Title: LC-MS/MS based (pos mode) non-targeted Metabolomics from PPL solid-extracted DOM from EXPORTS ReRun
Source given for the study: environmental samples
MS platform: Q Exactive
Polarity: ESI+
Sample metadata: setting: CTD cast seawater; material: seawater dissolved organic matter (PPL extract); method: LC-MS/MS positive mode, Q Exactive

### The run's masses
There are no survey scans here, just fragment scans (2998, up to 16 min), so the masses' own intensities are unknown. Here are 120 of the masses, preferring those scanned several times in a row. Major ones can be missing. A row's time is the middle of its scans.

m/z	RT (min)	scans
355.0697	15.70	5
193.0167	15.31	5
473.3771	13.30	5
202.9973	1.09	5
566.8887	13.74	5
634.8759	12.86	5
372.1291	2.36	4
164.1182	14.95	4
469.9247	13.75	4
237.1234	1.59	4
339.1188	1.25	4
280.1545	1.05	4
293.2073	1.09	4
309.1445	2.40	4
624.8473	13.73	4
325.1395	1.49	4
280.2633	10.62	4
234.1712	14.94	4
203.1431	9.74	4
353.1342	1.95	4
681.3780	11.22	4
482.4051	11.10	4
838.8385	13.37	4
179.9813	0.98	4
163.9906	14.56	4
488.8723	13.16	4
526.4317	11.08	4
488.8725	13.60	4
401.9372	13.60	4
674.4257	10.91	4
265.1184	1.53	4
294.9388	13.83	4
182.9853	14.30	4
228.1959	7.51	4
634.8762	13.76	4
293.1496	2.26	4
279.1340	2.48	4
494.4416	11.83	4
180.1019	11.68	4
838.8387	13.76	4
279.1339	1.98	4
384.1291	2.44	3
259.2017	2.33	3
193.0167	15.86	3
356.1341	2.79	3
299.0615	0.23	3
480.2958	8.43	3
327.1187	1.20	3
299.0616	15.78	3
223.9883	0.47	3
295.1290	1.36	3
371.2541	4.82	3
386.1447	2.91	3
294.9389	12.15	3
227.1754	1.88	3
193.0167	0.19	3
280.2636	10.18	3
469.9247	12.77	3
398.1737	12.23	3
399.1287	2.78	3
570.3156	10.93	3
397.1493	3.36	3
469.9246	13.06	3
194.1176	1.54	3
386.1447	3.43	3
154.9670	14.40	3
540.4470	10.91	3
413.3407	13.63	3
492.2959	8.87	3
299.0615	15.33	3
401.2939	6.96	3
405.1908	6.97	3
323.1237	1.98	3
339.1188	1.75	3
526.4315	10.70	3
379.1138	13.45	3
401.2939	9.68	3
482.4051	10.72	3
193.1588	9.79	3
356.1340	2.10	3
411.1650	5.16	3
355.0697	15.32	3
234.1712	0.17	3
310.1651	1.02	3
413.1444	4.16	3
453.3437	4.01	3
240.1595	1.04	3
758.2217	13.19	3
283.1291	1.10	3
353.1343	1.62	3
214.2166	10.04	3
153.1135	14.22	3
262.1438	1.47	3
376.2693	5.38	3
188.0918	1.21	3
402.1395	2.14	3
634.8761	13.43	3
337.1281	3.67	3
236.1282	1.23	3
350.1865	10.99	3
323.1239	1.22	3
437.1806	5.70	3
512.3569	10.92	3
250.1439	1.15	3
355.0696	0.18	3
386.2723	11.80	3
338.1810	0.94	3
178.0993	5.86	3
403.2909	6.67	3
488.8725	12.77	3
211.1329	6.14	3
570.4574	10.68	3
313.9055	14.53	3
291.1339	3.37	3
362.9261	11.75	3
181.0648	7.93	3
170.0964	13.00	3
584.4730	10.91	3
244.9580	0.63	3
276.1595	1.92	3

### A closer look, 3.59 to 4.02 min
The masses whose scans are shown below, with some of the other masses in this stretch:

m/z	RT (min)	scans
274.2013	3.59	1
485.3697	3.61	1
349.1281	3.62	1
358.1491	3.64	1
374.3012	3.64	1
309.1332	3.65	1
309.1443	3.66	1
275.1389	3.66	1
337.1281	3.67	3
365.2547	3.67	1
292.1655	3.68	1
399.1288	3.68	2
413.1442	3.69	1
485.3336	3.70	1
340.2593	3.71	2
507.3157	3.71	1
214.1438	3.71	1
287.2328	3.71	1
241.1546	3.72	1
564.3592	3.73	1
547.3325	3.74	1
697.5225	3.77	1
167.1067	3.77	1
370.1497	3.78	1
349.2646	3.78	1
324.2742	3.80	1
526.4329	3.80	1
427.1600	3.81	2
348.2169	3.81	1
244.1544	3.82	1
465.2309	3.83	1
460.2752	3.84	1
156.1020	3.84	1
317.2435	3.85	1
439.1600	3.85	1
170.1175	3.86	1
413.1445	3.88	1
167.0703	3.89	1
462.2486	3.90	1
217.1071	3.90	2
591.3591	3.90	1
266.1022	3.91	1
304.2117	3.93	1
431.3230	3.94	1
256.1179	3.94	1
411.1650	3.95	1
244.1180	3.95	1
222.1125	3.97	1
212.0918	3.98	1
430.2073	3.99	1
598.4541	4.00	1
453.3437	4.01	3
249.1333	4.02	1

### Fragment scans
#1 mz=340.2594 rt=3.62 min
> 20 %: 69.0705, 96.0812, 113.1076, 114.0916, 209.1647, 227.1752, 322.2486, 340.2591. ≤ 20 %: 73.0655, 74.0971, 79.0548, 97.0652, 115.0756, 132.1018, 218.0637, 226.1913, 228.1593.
[M+H]+ of C18H33N3O3, probably O=C1CCCCCNC(=O)CCCCCNC(=O)CCCCCN1. Confidence 0.75.
Chance of each structure for C18H33N3O3 [M+H]+:
  O=C1CCCCCNC(=O)CCCCCNC(=O)CCCCCN1: 0.75
  something else: 0.25
Assigned peaks:
  69.0705 = C5H9+
  74.0971 = C4H12N+
  79.0548 = C6H7+
  96.0812 = C6H10N+
  97.0652 = C6H9O+
  113.1076 = C6H13N2+
  114.0916 = C6H12NO+
  209.1647 = C12H21N2O+
  226.1913 = C12H24N3O+
  227.1752 = C12H23N2O2+
  228.1593 = C12H22NO3+
  340.2591 = precursor

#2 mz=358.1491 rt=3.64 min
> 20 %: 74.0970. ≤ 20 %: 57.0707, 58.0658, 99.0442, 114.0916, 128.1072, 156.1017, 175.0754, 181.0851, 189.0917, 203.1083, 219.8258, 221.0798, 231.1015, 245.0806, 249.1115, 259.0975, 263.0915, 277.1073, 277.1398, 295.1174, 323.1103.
Tentative composition C16H24NO8+. Confidence 0.68.
Assigned peaks:
  57.0707 = C4H9+
  189.0917 = C12H13O2+
  231.1015 = C14H15O3+
  263.0915 = C14H15O5+
  277.1073 = C15H17O5+

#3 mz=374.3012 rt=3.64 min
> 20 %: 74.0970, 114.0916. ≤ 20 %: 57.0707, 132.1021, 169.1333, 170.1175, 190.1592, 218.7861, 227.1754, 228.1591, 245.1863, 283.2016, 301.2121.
By mass alone: 114.0916 C6H12NO+, 74.0970 C4H12N+. Formula candidates: C19H40N3O4+ 0.17. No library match.

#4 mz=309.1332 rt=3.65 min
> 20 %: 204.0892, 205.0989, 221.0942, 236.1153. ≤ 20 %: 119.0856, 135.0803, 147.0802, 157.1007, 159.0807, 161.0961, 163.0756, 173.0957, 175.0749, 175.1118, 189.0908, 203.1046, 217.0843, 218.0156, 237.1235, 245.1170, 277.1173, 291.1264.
Tentative composition C16H21O6+. This scan alone may not settle the call. Much of the strong signal is not assigned to this ion.

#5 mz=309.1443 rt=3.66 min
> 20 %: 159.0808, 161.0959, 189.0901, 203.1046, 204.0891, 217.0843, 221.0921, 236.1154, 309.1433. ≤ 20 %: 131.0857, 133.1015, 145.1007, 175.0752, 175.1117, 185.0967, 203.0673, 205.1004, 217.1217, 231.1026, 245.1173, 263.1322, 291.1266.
By mass alone: 133.1015 C10H13+, 131.0857 C10H11+. No confident formula. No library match.

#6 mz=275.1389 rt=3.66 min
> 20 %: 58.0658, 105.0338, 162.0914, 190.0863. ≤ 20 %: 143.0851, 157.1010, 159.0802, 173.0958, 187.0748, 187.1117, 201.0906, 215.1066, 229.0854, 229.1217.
Tentative composition C15H19N2O3+. This ion alone may not settle the call. Confidence 0.61.
Assigned peaks:
  58.0658 = C3H8N+
  105.0338 = C7H5O+
  162.0914 = C10H12NO+
  190.0863 = C11H12NO2+

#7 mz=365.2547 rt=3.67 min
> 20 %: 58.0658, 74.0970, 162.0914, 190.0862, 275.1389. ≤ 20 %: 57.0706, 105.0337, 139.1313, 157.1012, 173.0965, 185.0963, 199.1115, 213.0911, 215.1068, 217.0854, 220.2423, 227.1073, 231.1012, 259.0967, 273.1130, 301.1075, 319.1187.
By mass alone: 162.0914 C10H12NO+, 74.0970 C4H12N+. No confident formula. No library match.

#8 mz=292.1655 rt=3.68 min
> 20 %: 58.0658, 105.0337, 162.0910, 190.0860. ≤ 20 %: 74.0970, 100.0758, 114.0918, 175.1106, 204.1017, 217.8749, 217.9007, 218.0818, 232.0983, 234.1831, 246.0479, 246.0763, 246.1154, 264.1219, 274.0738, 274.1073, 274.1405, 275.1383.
Tentative composition C15H22N3O3+. Confidence 0.87.
Assigned peaks:
  58.0658 = C3H8N+
  74.0970 = C4H12N+
  105.0337 = C7H5O+
  114.0918 = C6H12NO+
  162.0910 = C10H12NO+
  190.0860 = C11H12NO2+
  232.0983 = C13H14NO3+

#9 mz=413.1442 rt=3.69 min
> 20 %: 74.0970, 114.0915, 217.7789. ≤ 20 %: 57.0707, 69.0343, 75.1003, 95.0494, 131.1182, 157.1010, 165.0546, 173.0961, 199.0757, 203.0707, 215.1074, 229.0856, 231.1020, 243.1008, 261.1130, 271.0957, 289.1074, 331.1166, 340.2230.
Composition C19H25O10+; not identified further. This scan alone may not settle the call. Much of the strong signal is not assigned to this ion.

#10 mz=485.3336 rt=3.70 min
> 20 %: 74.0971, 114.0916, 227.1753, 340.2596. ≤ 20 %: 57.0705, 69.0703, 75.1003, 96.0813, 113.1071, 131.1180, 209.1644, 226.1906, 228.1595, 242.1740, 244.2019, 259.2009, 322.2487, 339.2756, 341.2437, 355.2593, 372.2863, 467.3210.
C24H45N4O6+; most likely C24H44N4O6 as [M+H]+. No structure assigned. Confidence 0.89.
Assigned peaks:
  69.0703 = C5H9+
  74.0971 = C4H12N+
  96.0813 = C6H10N+
  114.0916 = C6H12NO+
  131.1180 = C6H15N2O+
  227.1753 = C12H23N2O2+
  228.1595 = C12H22NO3+
  244.2019 = C12H26N3O2+
  340.2596 = C18H34N3O3+
  341.2437 = C18H33N2O4+
  372.2863 = C19H38N3O4+

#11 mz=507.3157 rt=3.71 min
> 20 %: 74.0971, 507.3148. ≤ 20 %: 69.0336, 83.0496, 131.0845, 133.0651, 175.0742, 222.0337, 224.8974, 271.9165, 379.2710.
Comes out with scan 10, and together they fit one molecule, C24H44N4O6, as [M+H]+ there and [M+Na]+ here. That would make the ion C24H44N4NaO6+.
Assigned peaks:
  69.0336 = C4H5O+
  74.0971 = C4H12N+
  83.0496 = C5H7O+
  133.0651 = C9H9O+
  175.0742 = C9H12NaO2+
  379.2710 = C20H35N4O3+
  507.3148 = precursor

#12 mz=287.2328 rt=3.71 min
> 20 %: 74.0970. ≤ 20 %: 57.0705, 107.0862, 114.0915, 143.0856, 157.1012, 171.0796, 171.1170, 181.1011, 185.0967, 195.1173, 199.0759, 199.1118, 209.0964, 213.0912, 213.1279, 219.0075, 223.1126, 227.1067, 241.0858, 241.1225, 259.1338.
Tentative composition C15H31N2O3+. This scan alone may not settle the call. Confidence 0.71.
Assigned peaks:
  57.0705 = C4H9+
  74.0970 = C4H12N+
  107.0862 = C8H11+
  114.0915 = C6H12NO+
  143.0856 = C11H11+
  157.1012 = C12H13+

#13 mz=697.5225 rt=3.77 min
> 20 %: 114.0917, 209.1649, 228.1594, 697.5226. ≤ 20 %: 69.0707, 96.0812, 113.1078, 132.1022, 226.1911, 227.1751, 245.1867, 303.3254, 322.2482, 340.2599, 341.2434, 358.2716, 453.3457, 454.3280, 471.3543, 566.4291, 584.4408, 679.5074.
[M+H]+ of C36H68N6O7, probably NCCCCCC(=O)NCCCCCC(=O)NCCCCCC(=O)NCCCCCC(=O)NCCCCCC(=O)NCCCCCC(=O)O. Confidence 0.78.
Chance of each structure for C36H68N6O7 [M+H]+:
  NCCCCCC(=O)NCCCCCC(=O)NCCCCCC(=O)NCCCCCC(=O)NCCCCCC(=O)NCCCCCC(=O)O: 0.78
  something else: 0.22
Assigned peaks:
  69.0707 = C5H9+
  96.0812 = C6H10N+
  113.1078 = C6H13N2+
  114.0917 = C6H12NO+ (piece *C(=O)CCCCCN)
  132.1022 = C6H14NO2+ (piece *NCCCCCC(=O)O)
  209.1649 = C12H21N2O+
  228.1594 = C12H22NO3+ (piece *CCCCCC(=O)NCCCCCC(=O)O)
  245.1867 = C12H25N2O3+ (piece *NCCCCCC(=O)NCCCCCC(=O)O)
  340.2599 = C18H34N3O3+ (piece *C(=O)CCCCCNC(=O)CCCCCNC(=O)CCCCCN)
  341.2434 = C16H31N5O3+•
  358.2716 = C18H36N3O4+ (piece *NCCCCCC(=O)NCCCCCC(=O)NCCCCCC(=O)O)
  453.3457 = C24H45N4O4+ (piece *C(=O)CCCCCNC(=O)CCCCCNC(=O)CCCCCNC(=O)CCCCCN)
  454.3280 = C24H44N3O5+ (piece *CCCCCC(=O)NCCCCCC(=O)NCCCCCC(=O)NCCCCCC(=O)O)
  471.3543 = C24H47N4O5+ (piece *NCCCCCC(=O)NCCCCCC(=O)NCCCCCC(=O)NCCCCCC(=O)O)
  566.4291 = C30H56N5O5+
  584.4408 = C30H58N5O6+
  697.5226 = precursor

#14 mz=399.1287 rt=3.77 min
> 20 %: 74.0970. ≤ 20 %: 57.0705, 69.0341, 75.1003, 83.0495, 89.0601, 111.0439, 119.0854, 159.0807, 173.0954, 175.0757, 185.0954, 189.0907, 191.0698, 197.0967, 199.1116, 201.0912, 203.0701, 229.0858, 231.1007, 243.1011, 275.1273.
C18H23O10+; most likely C18H22O10 as [M+H]+. No structure assigned.

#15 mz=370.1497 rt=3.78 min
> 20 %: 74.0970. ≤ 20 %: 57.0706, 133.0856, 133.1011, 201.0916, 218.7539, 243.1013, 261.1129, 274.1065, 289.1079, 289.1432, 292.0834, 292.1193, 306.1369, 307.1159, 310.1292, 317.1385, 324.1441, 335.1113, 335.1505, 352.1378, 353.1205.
Tentative composition C17H24NO8+. Confidence 0.81.
Assigned peaks:
  57.0706 = C4H9+
  74.0970 = C4H12N+
  133.0856 = C6H13O3+
  133.1011 = C10H13+
  201.0916 = C13H13O2+
  243.1013 = C15H15O3+
  261.1129 = C15H17O4+
  289.1079 = C16H17O5+
  292.0834 = C14H14NO6+
  292.1193 = C15H18NO5+
  310.1292 = C15H20NO6+

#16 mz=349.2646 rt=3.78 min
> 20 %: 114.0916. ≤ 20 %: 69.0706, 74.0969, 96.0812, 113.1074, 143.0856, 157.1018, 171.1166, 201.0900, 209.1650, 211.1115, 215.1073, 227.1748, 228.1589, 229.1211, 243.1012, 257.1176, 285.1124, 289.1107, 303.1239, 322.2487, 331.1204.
By mass alone: 114.0916 C6H12NO+, 96.0812 C6H10N+, 74.0969 C4H12N+. No confident formula. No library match.

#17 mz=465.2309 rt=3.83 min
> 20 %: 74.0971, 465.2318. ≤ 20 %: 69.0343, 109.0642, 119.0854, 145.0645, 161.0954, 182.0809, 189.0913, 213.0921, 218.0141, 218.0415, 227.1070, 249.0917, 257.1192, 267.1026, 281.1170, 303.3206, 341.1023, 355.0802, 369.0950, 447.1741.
Tentative composition C19H38NaO11+. This ion alone may not settle the call.

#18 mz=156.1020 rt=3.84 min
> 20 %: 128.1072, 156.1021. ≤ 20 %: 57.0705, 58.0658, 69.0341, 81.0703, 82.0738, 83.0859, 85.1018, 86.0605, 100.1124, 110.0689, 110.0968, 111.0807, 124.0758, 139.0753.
C8H14NO2+; most likely C8H13NO2 as [M+H]+. No structure assigned. Confidence 0.88.
Chance of each structure for C8H13NO2 [M+H]+:
  3,3,4,4-tetramethylpyrrolidine-2,5-dione, CC1(C)C(=O)NC(=O)C1(C)C: 0.12
  3-methyl-4-propan-2-ylpyrrolidine-2,5-dione, CC(C)C1C(=O)NC(=O)C1C: 0.03
  something else: 0.85
Assigned peaks:
  58.0658 = C3H8N+
  69.0341 = C4H5O+
  85.1018 = C6H13+
  86.0605 = C4H8NO+
  110.0968 = C7H12N+
  111.0807 = C7H11O+
  124.0758 = C7H10NO+
  128.1072 = C7H14NO+
  156.1021 = precursor

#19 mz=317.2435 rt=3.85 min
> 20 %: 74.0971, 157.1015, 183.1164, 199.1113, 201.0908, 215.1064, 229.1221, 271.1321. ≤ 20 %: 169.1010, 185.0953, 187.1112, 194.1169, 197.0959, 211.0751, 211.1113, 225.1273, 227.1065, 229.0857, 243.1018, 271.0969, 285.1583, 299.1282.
By mass alone: 74.0971 C4H12N+. No confident formula. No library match.

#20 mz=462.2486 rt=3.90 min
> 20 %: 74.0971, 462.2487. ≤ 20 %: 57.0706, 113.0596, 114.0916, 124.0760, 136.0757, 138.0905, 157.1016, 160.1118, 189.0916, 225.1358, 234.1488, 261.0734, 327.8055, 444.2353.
By mass alone: 114.0916 C6H12NO+, 74.0971 C4H12N+. No confident formula. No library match.

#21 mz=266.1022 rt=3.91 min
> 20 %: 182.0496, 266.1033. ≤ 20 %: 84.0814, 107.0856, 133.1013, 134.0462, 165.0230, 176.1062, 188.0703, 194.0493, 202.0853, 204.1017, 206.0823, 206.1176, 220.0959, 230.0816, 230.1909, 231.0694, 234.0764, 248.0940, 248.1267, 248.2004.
Tentative composition C13H16NO5+. The call may need more than this one scan.

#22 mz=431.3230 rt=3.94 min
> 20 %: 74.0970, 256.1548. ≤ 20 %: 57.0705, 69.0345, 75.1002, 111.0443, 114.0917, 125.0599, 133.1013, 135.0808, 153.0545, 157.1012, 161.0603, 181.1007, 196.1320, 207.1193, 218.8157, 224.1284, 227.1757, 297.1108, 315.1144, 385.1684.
By mass alone: 157.1012 C12H13+, 135.0808 C9H11O+, 133.1013 C10H13+, 125.0599 C7H9O2+, 114.0917 C6H12NO+, 111.0443 C6H7O2+, 74.0970 C4H12N+, 57.0705 C4H9+. Formula candidates: C21H43N4O5+ 0.25. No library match.

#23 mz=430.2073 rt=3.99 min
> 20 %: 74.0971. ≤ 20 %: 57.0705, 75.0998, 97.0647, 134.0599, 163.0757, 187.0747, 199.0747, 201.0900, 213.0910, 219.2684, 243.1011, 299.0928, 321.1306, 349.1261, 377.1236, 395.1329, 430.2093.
By mass alone: 74.0971 C4H12N+, 57.0705 C4H9+. No confident formula. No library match.

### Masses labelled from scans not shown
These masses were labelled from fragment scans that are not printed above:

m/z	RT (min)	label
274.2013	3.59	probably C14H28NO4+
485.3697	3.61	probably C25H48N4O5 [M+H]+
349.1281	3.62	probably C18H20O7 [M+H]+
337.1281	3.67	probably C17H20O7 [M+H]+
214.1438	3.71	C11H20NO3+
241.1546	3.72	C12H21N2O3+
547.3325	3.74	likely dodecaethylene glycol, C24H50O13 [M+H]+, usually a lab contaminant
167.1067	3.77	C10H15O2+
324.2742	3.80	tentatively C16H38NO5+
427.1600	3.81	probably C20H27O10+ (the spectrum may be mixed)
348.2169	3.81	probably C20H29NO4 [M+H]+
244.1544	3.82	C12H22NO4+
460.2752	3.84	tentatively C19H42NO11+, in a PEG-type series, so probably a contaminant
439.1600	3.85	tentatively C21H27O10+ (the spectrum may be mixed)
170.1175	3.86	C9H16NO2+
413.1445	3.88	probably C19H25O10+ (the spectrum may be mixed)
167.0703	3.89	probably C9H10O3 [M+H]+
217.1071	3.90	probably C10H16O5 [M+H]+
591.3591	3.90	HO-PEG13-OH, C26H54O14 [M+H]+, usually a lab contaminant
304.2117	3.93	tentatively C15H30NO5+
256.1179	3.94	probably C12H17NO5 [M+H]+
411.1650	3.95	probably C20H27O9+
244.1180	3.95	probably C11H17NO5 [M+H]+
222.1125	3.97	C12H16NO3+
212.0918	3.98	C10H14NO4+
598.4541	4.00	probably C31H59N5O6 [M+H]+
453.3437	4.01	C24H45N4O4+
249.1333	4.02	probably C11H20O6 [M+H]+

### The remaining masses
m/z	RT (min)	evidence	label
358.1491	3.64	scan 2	tentatively C16H24NO8+
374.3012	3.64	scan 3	unknown
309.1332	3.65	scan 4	tentatively C16H21O6+ (the spectrum may be mixed)
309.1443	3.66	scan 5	unknown
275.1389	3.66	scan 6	tentatively C15H19N2O3+
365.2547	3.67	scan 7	unknown
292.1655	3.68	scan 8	tentatively C15H22N3O3+
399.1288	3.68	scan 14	probably C18H22O10 [M+H]+
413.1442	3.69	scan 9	probably C19H25O10+ (the spectrum may be mixed)
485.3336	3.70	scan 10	probably C24H44N4O6 [M+H]+
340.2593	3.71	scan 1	likely O=C1CCCCCNC(=O)CCCCCNC(=O)CCCCCN1, C18H33N3O3 [M+H]+, usually a lab contaminant
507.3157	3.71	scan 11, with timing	probably [M+Na]+ of the molecule that gives 485.3336 (C24H44N4O6)
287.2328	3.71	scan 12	tentatively C15H31N2O3+
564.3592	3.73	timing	probably [M+NH4]+ of the molecule that gives 547.3325 (likely dodecaethylene glycol), usually a lab contaminant
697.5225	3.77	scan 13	likely NCCCCCC(=O)NCCCCCC(=O)NCCCCCC(=O)NCCCCCC(=O)NCCCCCC(=O)NCCCCCC(=O)O, C36H68N6O7 [M+H]+, usually a lab contaminant
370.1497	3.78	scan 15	tentatively C17H24NO8+
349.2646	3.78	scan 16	unknown
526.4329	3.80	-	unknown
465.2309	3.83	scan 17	tentatively C19H38NaO11+
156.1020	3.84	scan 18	probably C8H13NO2 [M+H]+
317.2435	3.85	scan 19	unknown
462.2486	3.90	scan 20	unknown
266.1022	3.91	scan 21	tentatively C13H16NO5+
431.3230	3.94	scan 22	unknown
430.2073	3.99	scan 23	unknown

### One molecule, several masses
- At 3.70 min, 2 masses probably come from one molecule, C24H44N4O6: 485.3336 [M+H]+ and 507.3157 [M+Na]+.
- At 3.74 min, 2 masses probably come from one molecule, likely dodecaethylene glycol (C24H50O13), usually a lab contaminant: 547.3325 [M+H]+ and 564.3592 [M+NH4]+.